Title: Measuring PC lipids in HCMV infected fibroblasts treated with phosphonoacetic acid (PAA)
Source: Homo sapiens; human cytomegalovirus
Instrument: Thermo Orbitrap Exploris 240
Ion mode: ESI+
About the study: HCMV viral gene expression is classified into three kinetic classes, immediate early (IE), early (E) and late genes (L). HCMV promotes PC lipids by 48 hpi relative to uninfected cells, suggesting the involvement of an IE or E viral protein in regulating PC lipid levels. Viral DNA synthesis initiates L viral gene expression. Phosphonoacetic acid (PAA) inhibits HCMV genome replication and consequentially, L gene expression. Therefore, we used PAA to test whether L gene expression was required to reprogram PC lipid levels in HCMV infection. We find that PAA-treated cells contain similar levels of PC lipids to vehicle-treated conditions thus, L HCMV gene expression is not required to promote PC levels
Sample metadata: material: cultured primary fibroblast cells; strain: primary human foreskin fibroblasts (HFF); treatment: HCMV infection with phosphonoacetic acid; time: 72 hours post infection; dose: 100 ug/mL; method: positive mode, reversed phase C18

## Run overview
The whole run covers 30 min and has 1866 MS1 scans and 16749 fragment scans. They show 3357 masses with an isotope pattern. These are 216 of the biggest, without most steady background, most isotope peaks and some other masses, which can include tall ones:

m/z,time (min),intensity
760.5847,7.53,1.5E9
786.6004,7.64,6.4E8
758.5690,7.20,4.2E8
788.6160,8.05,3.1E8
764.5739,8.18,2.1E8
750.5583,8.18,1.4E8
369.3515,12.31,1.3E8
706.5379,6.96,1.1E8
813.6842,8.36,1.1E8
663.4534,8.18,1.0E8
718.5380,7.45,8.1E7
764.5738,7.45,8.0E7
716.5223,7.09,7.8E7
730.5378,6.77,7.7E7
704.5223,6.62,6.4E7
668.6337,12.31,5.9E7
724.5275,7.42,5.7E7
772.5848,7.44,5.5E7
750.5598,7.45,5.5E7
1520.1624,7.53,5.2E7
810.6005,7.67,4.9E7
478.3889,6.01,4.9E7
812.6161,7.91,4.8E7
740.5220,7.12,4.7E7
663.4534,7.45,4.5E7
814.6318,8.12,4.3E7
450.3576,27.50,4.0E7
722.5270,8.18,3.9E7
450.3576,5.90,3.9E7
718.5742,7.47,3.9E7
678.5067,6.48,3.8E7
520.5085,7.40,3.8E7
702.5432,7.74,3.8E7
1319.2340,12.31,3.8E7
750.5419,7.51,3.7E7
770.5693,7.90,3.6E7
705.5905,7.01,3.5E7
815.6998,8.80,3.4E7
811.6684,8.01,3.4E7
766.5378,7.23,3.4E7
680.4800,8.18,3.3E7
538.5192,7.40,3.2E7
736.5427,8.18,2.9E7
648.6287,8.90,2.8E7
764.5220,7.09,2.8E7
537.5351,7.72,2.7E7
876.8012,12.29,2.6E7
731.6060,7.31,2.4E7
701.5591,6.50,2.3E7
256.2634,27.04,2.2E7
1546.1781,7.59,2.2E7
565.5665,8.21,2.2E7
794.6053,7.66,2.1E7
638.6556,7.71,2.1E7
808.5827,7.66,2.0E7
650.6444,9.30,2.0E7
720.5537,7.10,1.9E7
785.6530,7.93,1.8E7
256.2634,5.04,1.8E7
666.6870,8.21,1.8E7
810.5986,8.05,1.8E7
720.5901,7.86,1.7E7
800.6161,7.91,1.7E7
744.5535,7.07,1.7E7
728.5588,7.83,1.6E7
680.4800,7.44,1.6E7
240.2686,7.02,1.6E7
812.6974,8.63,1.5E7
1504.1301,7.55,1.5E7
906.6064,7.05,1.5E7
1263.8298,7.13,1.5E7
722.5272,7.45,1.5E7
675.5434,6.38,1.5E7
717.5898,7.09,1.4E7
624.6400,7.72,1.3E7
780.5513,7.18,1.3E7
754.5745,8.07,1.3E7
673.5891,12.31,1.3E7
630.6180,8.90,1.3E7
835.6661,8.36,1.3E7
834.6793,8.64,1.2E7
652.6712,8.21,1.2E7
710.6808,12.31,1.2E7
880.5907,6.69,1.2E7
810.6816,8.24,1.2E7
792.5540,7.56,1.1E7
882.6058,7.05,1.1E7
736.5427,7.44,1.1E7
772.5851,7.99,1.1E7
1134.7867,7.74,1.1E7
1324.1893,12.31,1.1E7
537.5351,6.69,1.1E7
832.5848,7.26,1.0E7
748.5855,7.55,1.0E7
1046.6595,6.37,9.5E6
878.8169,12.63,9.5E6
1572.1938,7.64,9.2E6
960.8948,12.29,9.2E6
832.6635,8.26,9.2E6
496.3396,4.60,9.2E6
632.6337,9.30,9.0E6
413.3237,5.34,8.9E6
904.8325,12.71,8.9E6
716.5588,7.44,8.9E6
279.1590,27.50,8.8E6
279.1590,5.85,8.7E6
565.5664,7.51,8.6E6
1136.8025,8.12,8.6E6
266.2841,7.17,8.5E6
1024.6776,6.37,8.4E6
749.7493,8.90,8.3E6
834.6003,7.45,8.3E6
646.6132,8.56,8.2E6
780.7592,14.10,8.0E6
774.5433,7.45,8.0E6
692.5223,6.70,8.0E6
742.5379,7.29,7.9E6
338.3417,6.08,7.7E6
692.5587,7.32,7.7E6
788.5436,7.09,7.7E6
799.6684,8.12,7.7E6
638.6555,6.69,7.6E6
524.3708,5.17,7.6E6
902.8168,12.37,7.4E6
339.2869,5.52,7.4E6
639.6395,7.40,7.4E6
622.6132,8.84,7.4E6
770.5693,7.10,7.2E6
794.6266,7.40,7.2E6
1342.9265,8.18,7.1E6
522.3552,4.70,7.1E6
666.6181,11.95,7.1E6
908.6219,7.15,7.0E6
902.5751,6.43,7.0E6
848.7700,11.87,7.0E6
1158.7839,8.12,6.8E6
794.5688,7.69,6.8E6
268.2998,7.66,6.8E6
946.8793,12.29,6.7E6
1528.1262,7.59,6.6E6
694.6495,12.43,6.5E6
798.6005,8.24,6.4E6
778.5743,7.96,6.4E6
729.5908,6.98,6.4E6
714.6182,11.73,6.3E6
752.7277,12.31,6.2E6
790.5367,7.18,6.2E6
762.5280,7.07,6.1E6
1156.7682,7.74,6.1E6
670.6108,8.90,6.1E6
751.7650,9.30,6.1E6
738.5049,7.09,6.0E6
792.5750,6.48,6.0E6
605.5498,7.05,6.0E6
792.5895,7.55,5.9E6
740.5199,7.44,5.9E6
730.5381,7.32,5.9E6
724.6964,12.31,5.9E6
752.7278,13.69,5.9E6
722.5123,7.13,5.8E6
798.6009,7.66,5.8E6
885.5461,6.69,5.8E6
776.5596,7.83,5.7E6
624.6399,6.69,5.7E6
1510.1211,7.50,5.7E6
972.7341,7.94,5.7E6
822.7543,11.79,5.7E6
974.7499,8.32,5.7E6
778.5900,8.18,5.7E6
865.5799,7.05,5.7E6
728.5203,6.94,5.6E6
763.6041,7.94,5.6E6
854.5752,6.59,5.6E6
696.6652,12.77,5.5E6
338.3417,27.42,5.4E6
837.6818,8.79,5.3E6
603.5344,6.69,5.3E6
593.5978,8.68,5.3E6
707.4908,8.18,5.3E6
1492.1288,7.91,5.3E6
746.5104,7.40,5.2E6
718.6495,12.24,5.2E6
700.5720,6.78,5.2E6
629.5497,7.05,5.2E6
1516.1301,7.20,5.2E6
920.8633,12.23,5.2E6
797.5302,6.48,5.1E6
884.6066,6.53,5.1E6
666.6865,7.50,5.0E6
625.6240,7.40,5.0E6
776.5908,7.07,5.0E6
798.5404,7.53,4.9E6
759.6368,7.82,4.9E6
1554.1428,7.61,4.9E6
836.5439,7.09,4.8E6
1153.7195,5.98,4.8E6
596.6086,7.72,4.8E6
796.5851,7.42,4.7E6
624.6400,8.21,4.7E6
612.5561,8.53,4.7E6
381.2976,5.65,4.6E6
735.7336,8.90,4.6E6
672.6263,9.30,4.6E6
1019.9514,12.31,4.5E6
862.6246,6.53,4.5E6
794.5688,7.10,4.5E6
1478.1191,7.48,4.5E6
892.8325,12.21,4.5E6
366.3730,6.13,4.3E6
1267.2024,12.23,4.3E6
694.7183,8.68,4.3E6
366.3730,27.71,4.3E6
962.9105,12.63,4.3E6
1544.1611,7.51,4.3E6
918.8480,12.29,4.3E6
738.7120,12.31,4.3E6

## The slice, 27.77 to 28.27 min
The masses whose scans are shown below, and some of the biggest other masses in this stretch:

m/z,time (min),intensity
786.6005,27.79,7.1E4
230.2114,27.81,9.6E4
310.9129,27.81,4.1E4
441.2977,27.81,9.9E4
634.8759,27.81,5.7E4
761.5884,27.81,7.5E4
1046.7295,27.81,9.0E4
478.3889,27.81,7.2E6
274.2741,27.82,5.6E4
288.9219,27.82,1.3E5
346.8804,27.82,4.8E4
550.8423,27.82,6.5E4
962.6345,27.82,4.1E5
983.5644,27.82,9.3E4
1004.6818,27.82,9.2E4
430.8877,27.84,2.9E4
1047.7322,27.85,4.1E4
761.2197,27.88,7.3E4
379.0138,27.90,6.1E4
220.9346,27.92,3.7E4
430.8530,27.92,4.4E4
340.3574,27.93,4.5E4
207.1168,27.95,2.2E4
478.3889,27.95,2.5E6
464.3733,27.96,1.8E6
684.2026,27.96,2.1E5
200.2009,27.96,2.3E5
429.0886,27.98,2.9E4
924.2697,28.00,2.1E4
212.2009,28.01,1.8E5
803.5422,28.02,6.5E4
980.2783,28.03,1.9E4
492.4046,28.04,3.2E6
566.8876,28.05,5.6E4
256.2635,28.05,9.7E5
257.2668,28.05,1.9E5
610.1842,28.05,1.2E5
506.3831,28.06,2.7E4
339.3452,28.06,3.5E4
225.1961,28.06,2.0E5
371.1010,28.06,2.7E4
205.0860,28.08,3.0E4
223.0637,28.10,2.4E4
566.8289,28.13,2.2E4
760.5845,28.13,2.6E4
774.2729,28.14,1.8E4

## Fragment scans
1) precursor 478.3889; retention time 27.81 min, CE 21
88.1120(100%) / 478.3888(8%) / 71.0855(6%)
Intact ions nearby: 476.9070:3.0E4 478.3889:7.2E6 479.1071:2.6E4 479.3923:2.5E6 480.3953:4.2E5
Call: Best ion formula, uncertain: C29H52NO4+. Estimated probability 0.78.
Fragment ions: m/z 478.3888 C29H52NO4+ (precursor) | m/z 88.1120 C5H14N+ | m/z 71.0855 C5H11+

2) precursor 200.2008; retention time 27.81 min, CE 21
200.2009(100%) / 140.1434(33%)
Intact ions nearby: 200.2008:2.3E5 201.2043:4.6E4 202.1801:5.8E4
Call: The ion is C12H26NO+. Estimated probability 1.00.
Fragment ions: m/z 200.2009 C12H26NO+ (precursor) | m/z 140.1434 C9H18N+ (C3H8O lost)

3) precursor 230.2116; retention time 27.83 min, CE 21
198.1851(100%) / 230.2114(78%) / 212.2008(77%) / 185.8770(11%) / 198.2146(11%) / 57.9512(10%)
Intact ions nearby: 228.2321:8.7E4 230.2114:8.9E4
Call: The ion is C13H28NO2+. Estimated probability 0.96.
Fragment ions: m/z 230.2114 C13H28NO2+ (precursor) | m/z 212.2008 C13H26NO+ (H2O lost) | m/z 198.1851 C12H24NO+ (CH4O lost)

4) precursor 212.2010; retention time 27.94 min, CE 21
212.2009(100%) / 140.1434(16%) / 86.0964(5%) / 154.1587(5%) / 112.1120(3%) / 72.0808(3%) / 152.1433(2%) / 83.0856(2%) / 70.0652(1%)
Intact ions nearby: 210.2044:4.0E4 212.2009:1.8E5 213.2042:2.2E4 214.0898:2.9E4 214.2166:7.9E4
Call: The ion is C13H26NO+. Estimated probability 0.99.
Fragment ions: m/z 212.2009 C13H26NO+ (precursor) | m/z 154.1587 C10H20N+ (C3H6O lost) | m/z 152.1433 C10H18N+ (C3H8O lost) | m/z 140.1434 C9H18N+ (C4H8O lost) | m/z 112.1120 C7H14N+ | m/z 86.0964 C5H12N+ | m/z 83.0856 C6H11+ | m/z 72.0808 C4H10N+ | m/z 70.0652 C4H8N+

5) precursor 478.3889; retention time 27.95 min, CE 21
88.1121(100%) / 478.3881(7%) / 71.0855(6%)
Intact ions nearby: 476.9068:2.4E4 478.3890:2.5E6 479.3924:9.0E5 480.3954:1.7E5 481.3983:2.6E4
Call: Best ion formula, uncertain: C29H52NO4+. Estimated probability 0.78.
Fragment ions: m/z 478.3881 C29H52NO4+ (precursor) | m/z 88.1121 C5H14N+ | m/z 71.0855 C5H11+

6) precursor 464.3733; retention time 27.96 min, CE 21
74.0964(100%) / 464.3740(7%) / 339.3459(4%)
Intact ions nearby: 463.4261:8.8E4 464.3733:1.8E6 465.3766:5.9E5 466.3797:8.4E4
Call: Best ion formula, uncertain: C28H50NO4+. Estimated probability 0.78.
Fragment ions: m/z 464.3740 C28H50NO4+ (precursor) | m/z 74.0964 C4H12N+

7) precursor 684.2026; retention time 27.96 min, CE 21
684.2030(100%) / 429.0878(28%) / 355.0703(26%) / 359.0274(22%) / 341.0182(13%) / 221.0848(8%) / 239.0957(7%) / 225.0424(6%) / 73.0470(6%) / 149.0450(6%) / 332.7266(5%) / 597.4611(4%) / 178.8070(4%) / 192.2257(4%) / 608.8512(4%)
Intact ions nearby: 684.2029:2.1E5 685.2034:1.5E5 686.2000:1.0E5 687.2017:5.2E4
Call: Reads as siloxane background ion. Estimated probability 0.95.

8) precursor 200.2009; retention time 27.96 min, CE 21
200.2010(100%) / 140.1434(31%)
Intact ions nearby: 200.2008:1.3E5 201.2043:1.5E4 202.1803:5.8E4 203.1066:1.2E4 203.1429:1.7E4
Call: The ion is C12H26NO+. Estimated probability 0.98.
Fragment ions: m/z 200.2010 C12H26NO+ (precursor) | m/z 140.1434 C9H18N+ (C3H8O lost)

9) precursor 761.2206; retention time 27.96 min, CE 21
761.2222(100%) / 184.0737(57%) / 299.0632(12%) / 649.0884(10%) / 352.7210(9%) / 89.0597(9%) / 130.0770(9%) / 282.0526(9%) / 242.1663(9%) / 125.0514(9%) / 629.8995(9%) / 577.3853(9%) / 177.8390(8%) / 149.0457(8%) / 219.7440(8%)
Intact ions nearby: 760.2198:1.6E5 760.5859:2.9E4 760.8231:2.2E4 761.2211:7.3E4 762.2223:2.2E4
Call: Formula: undetermined. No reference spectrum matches.

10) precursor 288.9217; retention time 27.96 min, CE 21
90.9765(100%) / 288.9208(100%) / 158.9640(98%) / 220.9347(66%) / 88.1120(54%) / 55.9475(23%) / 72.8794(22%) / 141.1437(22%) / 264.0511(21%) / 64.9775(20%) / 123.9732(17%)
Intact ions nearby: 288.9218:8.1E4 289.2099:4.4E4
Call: Reads as inorganic or metal-containing ion. Estimated probability 0.80.

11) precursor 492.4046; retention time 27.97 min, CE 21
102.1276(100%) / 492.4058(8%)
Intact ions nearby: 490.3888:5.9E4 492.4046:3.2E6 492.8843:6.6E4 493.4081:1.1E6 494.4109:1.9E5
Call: Tentatively CCCCCCNC(=O)CCC(C)C1CCC2C3C(O)CC4CC(O)CCC4(C)C3CC(O)C12C or a related isomer (C30H53NO4, [M+H]+). Estimated probability 0.62.
Fragment ions: m/z 492.4058 C30H54NO4+ (precursor) | m/z 102.1276 C6H16N+
Chance of each structure for C30H53NO4 [M+H]+: CCCCCCNC(=O)CCC(C)C1CCC2C3C(O)CC4CC(O)CCC4(C)C3CC(O)C12C 24% | CCCCCCNC(=O)CCC(C)C1CCC2C3C(O)C(O)C4CC(O)CCC4(C)C3CCC12C (in silico) 4% | something else 72%

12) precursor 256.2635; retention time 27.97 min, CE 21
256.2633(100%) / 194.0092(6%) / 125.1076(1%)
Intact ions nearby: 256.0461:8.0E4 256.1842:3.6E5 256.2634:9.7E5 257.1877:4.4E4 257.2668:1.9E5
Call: The ion is C16H34NO+. A better scan would help confirm this.

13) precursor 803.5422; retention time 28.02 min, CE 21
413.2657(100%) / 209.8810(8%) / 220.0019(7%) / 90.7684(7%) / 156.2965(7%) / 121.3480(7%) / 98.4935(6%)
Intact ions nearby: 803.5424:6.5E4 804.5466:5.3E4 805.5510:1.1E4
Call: Best ion formula, uncertain: C48H76NaO8+. Estimated probability 0.59.
Fragment ions: m/z 413.2657 C24H38NaO4+

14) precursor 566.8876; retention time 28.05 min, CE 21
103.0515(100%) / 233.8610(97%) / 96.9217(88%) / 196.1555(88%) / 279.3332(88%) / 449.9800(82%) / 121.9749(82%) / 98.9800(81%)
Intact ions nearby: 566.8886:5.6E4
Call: Reads as salt cluster ion. Estimated probability 0.65.

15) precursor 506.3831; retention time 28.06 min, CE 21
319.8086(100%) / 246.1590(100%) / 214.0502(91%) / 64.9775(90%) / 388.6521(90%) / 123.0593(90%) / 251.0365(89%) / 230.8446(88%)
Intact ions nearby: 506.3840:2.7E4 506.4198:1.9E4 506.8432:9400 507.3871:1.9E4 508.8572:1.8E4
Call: Best ion formula, uncertain: C30H52NO5+. A better scan would help confirm this. Much of the strong signal is not assigned to this ion. The spectrum may be mixed.

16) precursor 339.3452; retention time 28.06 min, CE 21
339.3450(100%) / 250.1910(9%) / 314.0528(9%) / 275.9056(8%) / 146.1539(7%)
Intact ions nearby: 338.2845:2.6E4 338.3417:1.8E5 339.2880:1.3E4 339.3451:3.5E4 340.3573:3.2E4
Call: Best ion formula, uncertain: C22H44NO+. What was isolated is the M+1 isotope of that ion.

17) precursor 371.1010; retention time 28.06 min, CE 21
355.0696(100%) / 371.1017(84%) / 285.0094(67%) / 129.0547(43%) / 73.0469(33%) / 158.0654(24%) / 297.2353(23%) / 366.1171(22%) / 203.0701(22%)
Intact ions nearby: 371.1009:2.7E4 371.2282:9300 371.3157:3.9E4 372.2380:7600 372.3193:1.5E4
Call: Reads as siloxane background ion. Estimated probability 0.95. The spectrum may be mixed.

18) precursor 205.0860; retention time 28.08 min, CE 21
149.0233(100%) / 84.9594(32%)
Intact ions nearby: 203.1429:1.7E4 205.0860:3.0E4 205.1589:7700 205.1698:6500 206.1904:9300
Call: The ion is C12H13O3+. A better scan would help confirm this. Estimated probability 0.95.
Fragment ions: m/z 149.0233 C8H5O3+ (C4H8 lost)

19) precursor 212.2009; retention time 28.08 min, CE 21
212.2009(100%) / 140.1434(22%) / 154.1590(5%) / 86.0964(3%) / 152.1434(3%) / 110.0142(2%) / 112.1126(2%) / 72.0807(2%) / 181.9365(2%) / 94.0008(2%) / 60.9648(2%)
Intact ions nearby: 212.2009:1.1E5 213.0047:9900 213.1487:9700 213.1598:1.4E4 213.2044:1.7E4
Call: The ion is C13H26NO+. Estimated probability 0.99.
Fragment ions: m/z 212.2009 C13H26NO+ (precursor) | m/z 154.1590 C10H20N+ (C3H6O lost) | m/z 152.1434 C10H18N+ (C3H8O lost) | m/z 140.1434 C9H18N+ (C4H8O lost) | m/z 112.1126 C7H14N+ | m/z 86.0964 C5H12N+ | m/z 72.0807 C4H10N+

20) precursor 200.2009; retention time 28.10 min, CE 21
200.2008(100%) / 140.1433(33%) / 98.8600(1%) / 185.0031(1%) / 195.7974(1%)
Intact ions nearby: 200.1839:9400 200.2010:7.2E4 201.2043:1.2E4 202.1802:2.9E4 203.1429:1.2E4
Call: Ion C12H26NO+, likely [M+H]+ of C12H25NO; structure open. Estimated probability 0.78.
Fragment ions: m/z 200.2008 C12H26NO+ (precursor) | m/z 140.1433 C9H18N+ (C3H8O lost)

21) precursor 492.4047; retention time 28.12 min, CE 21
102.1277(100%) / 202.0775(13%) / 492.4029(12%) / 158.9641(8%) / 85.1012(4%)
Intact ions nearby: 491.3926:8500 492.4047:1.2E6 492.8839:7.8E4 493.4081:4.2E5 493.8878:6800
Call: Tentatively CCCCCCNC(=O)CCC(C)C1CCC2C3C(O)CC4CC(O)CCC4(C)C3CC(O)C12C or a related isomer (C30H53NO4, [M+H]+). Estimated probability 0.61.
Fragment ions: m/z 492.4029 C30H54NO4+ (precursor) | m/z 102.1277 C6H16N+ | m/z 85.1012 C6H13+
Chance of each structure for C30H53NO4 [M+H]+: CCCCCCNC(=O)CCC(C)C1CCC2C3C(O)CC4CC(O)CCC4(C)C3CC(O)C12C 24% | CCCCCCNC(=O)CCC(C)C1CCC2C3C(O)C(O)C4CC(O)CCC4(C)C3CCC12C (in silico) 4% | something else 72%

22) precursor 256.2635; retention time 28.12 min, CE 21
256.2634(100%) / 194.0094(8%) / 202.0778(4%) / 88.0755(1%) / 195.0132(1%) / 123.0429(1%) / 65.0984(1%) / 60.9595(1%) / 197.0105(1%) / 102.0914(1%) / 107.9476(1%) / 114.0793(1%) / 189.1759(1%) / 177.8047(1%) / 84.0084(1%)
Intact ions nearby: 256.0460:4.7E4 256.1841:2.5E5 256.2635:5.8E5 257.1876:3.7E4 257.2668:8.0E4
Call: The ion is C16H34NO+. A better scan would help confirm this.

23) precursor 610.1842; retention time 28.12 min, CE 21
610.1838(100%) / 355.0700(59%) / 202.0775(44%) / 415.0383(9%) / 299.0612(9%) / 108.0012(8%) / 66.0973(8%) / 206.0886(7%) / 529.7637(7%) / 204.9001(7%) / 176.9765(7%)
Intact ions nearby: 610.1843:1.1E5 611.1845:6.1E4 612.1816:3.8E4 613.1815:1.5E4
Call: Reads as siloxane background ion. Estimated probability 0.95.

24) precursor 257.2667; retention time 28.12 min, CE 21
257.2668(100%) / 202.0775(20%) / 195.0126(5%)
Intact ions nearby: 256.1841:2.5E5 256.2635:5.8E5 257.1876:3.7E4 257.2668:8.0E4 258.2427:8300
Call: Best ion formula, uncertain: C16H34NO+. What was isolated is the M+1 isotope of that ion.

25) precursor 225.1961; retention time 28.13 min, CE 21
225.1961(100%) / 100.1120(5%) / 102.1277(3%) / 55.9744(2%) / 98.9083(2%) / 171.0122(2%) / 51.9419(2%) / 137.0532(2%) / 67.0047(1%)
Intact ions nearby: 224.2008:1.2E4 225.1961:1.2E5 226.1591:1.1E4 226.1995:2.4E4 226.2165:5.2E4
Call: [M+H]+ of C13H24N2O; best candidate, uncertain: Dicyclohexylurea, O=C(NC1CCCCC1)NC1CCCCC1. Estimated probability 0.53.
Fragment ions: m/z 225.1961 C13H25N2O+ (precursor) | m/z 102.1277 C6H16N+ | m/z 100.1120 C6H14N+ | m/z 67.0047 C3HNO+•
Chance of each structure for C13H24N2O [M+H]+: Dicyclohexylurea, O=C(NC1CCCCC1)NC1CCCCC1 53% | something else 47%

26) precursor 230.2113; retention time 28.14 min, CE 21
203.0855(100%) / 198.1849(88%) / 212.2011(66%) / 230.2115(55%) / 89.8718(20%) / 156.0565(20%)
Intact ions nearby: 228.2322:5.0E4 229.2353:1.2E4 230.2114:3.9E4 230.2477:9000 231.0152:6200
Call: Best ion formula, uncertain: C13H28NO2+. Estimated probability 0.78.
Fragment ions: m/z 230.2115 C13H28NO2+ (precursor) | m/z 212.2011 C13H26NO+ (H2O lost) | m/z 198.1849 C12H24NO+ (CH4O lost)

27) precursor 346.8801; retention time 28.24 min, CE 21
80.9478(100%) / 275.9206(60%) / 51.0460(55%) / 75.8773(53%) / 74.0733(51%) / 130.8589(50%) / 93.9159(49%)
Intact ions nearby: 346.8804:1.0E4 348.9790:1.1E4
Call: Reads as inorganic or metal-containing ion. Estimated probability 0.65.

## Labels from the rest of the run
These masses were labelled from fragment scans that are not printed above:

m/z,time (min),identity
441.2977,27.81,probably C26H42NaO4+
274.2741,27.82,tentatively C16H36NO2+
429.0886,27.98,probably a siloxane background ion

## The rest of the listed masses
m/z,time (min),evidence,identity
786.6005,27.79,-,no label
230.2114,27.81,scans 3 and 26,C13H28NO2+
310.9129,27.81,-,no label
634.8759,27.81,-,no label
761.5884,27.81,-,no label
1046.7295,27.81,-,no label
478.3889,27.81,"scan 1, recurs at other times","tentatively C29H52NO4+ (perhaps background, or a peak's tail)"
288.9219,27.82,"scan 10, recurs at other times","probably an inorganic or metal-containing ion (perhaps background, or a peak's tail)"
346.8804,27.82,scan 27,probably an inorganic or metal-containing ion
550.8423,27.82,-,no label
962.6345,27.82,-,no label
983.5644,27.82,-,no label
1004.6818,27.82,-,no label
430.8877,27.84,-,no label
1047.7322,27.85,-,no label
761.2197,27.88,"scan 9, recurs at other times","no label (perhaps background, or a peak's tail)"
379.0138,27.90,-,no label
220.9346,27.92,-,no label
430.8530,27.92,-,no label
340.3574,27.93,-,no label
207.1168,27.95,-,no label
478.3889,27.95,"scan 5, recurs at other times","tentatively C29H52NO4+ (perhaps background, or a peak's tail)"
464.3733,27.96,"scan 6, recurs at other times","tentatively C28H50NO4+ (perhaps background, or a peak's tail)"
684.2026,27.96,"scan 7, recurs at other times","probably a siloxane background ion (perhaps background, or a peak's tail)"
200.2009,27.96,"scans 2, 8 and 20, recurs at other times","probably C12H25NO [M+H]+ (perhaps background, or a peak's tail)"
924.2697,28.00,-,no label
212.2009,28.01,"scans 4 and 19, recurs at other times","C13H26NO+ (perhaps background, or a peak's tail)"
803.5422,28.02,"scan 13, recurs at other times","tentatively C48H76NaO8+ (perhaps background, or a peak's tail)"
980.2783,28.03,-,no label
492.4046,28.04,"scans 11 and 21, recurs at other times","tentatively CCCCCCNC(=O)CCC(C)C1CCC2C3C(O)CC4CC(O)CCC4(C)C3CC(O)C12C or an isomer, C30H53NO4 [M+H]+ (perhaps background, or a peak's tail)"
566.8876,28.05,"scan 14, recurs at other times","probably a salt cluster ion (perhaps background, or a peak's tail)"
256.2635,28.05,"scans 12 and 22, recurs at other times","probably C16H34NO+ (perhaps background, or a peak's tail)"
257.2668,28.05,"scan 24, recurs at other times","perhaps an isotope peak of C16H34NO+ (perhaps background, or a peak's tail)"
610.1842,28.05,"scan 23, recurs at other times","probably a siloxane background ion (perhaps background, or a peak's tail)"
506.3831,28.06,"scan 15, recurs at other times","tentatively C30H52NO5+ (the spectrum may be mixed) (perhaps background, or a peak's tail)"
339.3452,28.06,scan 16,perhaps an isotope peak of C22H44NO+
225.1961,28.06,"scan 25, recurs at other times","tentatively Dicyclohexylurea, C13H24N2O [M+H]+, usually a lab contaminant (perhaps background, or a peak's tail)"
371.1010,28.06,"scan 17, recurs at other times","probably a siloxane background ion (perhaps background, or a peak's tail)"
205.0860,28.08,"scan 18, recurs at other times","probably C12H13O3+ (perhaps background, or a peak's tail)"
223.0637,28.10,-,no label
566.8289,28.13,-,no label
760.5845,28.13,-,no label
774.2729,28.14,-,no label